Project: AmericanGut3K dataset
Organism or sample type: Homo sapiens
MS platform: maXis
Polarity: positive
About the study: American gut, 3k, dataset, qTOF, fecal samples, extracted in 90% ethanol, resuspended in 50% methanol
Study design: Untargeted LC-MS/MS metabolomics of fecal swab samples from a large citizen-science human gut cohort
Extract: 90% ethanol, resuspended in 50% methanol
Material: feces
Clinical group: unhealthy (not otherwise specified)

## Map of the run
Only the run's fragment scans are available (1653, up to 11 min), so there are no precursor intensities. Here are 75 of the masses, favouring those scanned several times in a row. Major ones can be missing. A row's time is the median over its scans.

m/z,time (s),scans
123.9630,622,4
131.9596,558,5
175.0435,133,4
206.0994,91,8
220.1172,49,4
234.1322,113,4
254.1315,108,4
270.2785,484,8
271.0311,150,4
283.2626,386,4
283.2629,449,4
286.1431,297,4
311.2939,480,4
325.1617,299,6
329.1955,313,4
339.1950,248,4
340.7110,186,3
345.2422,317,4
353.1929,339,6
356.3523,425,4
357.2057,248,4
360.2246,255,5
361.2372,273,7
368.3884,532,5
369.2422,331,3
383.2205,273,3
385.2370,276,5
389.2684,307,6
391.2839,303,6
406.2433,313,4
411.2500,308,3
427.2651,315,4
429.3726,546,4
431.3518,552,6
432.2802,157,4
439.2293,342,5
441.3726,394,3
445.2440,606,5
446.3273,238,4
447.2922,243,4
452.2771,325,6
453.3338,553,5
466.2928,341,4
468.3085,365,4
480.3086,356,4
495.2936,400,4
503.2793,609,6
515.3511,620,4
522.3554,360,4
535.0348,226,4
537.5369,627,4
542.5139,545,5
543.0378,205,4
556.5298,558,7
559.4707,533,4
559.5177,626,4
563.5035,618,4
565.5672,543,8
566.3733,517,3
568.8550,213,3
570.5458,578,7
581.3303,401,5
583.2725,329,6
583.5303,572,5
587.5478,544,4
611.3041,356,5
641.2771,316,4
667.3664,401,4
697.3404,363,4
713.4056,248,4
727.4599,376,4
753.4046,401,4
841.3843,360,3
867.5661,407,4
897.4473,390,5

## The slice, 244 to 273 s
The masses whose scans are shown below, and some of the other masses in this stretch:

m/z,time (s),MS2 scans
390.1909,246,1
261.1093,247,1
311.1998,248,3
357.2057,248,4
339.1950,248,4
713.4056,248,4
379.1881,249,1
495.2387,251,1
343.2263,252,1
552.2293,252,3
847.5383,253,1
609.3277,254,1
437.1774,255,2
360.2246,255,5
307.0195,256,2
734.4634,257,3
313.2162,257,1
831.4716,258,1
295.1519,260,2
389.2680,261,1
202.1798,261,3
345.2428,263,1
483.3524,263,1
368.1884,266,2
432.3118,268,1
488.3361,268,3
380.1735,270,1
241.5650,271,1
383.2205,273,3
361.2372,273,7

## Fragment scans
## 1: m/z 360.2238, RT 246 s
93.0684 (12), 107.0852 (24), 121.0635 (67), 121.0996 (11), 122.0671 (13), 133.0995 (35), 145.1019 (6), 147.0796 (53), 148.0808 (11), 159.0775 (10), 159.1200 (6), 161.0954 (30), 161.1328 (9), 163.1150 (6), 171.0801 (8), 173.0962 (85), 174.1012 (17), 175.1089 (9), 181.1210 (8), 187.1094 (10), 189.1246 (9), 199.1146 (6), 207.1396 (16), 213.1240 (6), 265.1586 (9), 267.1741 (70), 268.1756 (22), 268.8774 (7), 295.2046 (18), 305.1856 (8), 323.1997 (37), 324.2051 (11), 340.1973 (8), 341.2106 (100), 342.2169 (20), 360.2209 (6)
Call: Small ions: 161.1328 C12H17+, 107.0852 C8H11+. No confident formula. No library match.

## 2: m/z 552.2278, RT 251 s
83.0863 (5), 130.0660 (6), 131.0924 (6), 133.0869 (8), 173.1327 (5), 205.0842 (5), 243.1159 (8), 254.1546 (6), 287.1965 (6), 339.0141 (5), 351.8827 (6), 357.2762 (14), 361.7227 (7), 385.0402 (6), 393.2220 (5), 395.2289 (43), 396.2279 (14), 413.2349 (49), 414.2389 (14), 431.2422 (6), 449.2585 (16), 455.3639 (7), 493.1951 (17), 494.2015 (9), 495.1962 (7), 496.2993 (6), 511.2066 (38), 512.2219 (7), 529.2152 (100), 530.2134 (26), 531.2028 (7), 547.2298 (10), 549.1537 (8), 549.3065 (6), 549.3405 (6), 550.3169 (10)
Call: Small ions: 173.1327 C13H17+, 83.0863 C6H11+. No confident formula. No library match.

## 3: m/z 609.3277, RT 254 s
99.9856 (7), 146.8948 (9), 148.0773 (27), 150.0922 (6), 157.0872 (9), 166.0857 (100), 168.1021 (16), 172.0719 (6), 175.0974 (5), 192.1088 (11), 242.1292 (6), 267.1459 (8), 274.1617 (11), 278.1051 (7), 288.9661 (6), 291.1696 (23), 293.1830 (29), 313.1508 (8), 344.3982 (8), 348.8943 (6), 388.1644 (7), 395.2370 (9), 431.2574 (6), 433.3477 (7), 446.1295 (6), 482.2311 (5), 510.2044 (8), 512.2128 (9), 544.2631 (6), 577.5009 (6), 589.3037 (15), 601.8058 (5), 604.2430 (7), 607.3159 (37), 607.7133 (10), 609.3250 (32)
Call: C33H45N4O7+; most likely C33H44N4O7 as [M+H]+. No structure assigned. Class: Tetrapyrroles and derivatives. A better scan would help confirm this.
Assigned peaks:
- 166.0857 C9H12NO2+
- 168.1021 C9H14NO2+
- 175.0974 C9H11N4+
- 291.1696 C16H23N2O3+
- 388.1644 C23H22N3O3+
- 395.2370 C29H31O+
- 431.2574 C29H35O3+ (C4H10N4O4 lost)
- 433.3477 C31H45O+ (C2N4O6 lost)
- 482.2311 C31H32NO4+
- 609.3250 precursor
Chance of each structure for C33H44N4O7 [M+H]+:
- CCC1=C(C)C(Cc2[nH]c(Cc3[nH]c(CC4NC(=O)C(C)=C4CCO)c(C)c3CCC(=O)O)c(CCC(=O)O)c2C)NC1=O, p=25%
- CC=C1C(=O)NC(Cc2[nH]c(Cc3[nH]c(=CC4NC(=O)C(C)C4CC)c(=CO)c3CCC(=O)O)c(CCC(=O)O)c2C)C1C, p=3%
- CCC1C(=O)NC(Cc2[nH]c(Cc3[nH]c(C=C4NC(=O)C(C)C4CC)c(C)c3CCC(=O)O)c(CCC(=O)O)c2C)C1=CO, p=3%
- not listed, p=69%

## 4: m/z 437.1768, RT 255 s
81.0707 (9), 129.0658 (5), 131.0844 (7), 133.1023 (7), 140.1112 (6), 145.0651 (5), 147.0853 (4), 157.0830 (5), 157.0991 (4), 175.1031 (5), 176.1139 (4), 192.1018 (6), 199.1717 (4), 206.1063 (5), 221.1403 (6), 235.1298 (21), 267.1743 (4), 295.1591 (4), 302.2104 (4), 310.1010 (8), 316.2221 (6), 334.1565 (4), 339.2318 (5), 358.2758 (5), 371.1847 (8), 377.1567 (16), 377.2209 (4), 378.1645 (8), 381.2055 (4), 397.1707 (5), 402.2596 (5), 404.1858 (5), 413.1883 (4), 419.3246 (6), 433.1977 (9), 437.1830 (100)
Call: Mass differences fit C2H4O2 to 377.1567. Small ions: 81.0707 C6H9+. No confident formula. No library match.

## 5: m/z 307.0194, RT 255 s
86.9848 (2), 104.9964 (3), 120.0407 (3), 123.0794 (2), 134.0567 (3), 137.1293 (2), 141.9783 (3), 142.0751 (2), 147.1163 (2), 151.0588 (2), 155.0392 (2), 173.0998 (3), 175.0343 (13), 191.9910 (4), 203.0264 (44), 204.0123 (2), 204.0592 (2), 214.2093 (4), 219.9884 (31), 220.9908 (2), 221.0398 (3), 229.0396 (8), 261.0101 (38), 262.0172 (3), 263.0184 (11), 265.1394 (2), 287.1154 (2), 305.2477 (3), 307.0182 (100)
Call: C13H11N2O3S2+; most likely C13H10N2O3S2 as [M+H]+. No structure assigned. Class: Carboxylic acids and derivatives. A better scan would help confirm this.
Assigned peaks:
- 141.9783 C5H4NS2+ (C8H7NO3 lost)
- 203.0264 C10H7N2OS+ (C3H4O2S lost)
- 219.9884 C10H6NOS2+ (C3H5NO2 lost)
- 307.0182 precursor
Chance of each structure for C13H10N2O3S2 [M+H]+:
- O=C(O)C1CSC(c2csc(-c3ccccc3O)n2)=N1, p=48%
- C=COc1ccc2nc(C3=NC(C(=O)O)CS3)sc2c1, p=5%
- O=C(O)C1CSC(C=Cc2nc3ccc(O)cc3s2)=N1, p=3%
- not listed, p=44%

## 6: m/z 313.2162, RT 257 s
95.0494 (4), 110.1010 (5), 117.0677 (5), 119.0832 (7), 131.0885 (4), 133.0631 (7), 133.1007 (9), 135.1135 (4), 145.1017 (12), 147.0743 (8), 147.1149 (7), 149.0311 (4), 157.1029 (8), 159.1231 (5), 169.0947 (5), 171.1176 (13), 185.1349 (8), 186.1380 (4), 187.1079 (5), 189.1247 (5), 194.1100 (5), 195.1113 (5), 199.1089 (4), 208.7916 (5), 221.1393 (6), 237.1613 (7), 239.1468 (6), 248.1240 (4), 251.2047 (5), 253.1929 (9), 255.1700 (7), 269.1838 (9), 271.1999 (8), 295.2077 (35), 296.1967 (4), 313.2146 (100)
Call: C21H29O2+; most likely C21H28O2 as [M+H]+. No structure assigned.

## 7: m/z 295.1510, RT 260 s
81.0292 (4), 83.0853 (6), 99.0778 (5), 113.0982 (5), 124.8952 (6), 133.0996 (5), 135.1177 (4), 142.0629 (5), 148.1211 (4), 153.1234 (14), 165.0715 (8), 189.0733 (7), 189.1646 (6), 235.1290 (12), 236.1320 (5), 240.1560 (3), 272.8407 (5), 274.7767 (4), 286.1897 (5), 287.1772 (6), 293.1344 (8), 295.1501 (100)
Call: Ion formula probably C14H24NaO5+. A better scan would help confirm this.

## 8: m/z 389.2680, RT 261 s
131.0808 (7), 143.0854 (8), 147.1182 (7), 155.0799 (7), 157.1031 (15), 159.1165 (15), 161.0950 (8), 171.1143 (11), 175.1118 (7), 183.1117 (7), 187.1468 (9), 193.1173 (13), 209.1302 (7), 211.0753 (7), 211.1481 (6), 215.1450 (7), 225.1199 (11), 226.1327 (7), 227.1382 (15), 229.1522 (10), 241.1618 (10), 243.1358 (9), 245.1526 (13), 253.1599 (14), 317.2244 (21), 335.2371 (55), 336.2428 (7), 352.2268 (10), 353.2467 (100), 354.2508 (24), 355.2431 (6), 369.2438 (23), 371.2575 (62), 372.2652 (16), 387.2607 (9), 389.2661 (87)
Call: The ion is C24H37O4+.
Assigned peaks:
- 143.0854 C11H11+
- 159.1165 C12H15+
- 161.0950 C11H13O+
- 175.1118 C12H15O+
- 187.1468 C14H19+
- 209.1302 C16H17+
- 211.0753 C14H11O2+
- 211.1481 C16H19+ (C8H18O4 lost)
- 243.1358 C16H19O2+ (C8H18O2 lost)
- 245.1526 C16H21O2+ (C8H16O2 lost)
- 317.2244 C24H29+
- 335.2371 C24H31O+ (3 H2O lost)
- 353.2467 C24H33O2+ (2 H2O lost)
- 371.2575 C24H35O3+ (H2O lost)

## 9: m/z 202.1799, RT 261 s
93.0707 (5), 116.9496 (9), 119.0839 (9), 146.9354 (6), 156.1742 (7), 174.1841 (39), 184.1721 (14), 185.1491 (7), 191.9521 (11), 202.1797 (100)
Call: The ion is C11H24NO2+.

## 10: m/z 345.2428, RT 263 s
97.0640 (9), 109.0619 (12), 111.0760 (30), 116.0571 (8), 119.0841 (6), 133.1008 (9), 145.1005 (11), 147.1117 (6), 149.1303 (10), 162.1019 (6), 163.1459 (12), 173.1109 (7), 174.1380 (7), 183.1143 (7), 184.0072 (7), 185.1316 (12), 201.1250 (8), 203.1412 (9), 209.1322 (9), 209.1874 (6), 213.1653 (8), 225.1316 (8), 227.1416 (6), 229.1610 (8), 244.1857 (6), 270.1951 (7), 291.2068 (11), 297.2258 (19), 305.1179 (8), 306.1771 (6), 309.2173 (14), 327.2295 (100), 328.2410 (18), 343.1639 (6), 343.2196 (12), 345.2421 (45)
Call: The ion is C22H33O3+.
Assigned peaks:
- 97.0640 C6H9O+
- 119.0841 C9H11+
- 133.1008 C10H13+
- 145.1005 C11H13+
- 163.1459 C12H19+ (C10H14O3 lost)
- 183.1143 C14H15+ (C8H18O3 lost)
- 185.1316 C14H17+ (C8H16O3 lost)
- 201.1250 C14H17O+ (C8H16O2 lost)
- 203.1412 C14H19O+ (C8H14O2 lost)
- 209.1874 C14H25O+ (C8H8O2 lost)
- 227.1416 C16H19O+ (C6H14O2 lost)
- 291.2068 C22H27+ (3 H2O lost)
- 309.2173 C22H29O+ (2 H2O lost)
- 327.2295 C22H31O2+ (H2O lost)
- 345.2421 precursor
Chance of each structure for C22H32O3 [M+H]+:
- CC1CC2C3CCC(=CCO)C3(C)CC(O)C2C2(C)CCC(=O)C=C12, p=5%
- CC(=O)C1CCC2C3CCC4=CC(=O)C(C)CC4(C)C3C(O)CC12C, p=5%
- not listed, p=90%

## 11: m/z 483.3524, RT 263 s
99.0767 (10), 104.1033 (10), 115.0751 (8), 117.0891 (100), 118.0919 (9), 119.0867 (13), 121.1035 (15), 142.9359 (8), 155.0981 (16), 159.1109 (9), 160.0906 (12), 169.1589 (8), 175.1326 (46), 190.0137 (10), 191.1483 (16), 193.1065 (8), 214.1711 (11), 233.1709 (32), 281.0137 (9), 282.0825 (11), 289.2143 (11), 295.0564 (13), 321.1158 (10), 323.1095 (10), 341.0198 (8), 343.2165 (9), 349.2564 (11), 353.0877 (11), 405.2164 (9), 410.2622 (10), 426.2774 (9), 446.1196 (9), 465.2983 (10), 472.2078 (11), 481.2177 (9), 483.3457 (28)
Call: [M+H]+ of C24H50O9, probably PPG (8), CC(O)COC(C)COC(C)COC(C)COC(C)COC(C)COC(C)COC(C)CO.

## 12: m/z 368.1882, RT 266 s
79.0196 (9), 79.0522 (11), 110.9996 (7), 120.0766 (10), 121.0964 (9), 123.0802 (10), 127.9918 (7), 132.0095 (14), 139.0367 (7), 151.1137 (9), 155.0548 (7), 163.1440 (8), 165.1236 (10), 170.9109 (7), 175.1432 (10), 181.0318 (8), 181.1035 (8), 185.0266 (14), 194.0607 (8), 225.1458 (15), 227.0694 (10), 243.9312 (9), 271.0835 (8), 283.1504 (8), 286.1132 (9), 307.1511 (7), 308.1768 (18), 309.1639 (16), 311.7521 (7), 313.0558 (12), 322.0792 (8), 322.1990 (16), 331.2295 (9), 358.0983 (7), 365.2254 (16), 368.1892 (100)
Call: The ion is C19H30NO4S+. A better scan would help confirm this.

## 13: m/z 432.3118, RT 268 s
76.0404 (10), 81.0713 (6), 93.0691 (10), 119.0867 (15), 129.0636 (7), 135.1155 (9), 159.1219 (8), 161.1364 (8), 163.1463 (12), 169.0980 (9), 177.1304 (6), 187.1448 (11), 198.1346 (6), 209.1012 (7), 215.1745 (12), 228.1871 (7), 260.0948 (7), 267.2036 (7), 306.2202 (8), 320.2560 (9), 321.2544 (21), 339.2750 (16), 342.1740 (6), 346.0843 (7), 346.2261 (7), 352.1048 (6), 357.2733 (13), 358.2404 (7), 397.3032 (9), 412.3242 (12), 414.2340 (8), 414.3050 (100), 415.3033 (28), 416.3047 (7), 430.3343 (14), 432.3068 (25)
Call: The ion is C26H42NO4+.

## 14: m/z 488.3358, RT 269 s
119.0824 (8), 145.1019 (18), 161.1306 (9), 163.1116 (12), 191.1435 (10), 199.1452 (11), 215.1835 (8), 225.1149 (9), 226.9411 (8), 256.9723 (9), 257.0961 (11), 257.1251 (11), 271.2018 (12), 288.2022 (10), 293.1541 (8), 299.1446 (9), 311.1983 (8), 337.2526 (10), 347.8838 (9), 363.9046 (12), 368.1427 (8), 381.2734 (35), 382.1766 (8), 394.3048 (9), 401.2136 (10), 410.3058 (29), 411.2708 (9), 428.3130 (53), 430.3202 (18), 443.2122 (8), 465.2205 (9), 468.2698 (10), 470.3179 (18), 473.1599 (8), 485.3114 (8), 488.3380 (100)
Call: Ion formula probably C29H46NO5+. A better scan would help confirm this.

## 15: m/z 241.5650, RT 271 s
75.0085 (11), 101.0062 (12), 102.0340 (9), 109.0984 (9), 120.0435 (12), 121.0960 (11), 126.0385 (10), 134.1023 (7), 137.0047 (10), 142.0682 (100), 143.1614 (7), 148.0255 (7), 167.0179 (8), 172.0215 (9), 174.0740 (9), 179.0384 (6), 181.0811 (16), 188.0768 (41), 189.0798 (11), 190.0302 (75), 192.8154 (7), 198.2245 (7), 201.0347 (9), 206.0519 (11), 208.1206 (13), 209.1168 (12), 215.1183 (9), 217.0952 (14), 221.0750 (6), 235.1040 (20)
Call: No confident formula. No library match.

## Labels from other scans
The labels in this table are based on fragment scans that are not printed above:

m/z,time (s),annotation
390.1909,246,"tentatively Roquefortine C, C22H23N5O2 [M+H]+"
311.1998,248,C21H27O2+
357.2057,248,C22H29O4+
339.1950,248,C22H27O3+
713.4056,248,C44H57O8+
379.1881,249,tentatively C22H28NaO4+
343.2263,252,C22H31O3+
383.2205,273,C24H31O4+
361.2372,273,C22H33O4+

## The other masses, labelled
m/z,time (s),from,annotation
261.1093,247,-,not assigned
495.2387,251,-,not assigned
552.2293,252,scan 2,not assigned
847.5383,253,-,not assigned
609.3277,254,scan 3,probably C33H44N4O7 [M+H]+
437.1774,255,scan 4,not assigned
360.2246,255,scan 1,not assigned
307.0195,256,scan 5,probably C13H10N2O3S2 [M+H]+
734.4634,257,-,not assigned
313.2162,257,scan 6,probably C21H28O2 [M+H]+
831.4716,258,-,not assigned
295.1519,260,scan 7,tentatively C14H24NaO5+
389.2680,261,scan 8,C24H37O4+
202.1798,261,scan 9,probably C11H24NO2+
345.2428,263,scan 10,C22H33O3+
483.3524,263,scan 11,"likely PPG (8), C24H50O9 [M+H]+, usually a lab contaminant"
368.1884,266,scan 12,probably C19H30NO4S+
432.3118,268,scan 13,probably C26H42NO4+
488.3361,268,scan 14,tentatively C29H46NO5+
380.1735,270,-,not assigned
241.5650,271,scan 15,not assigned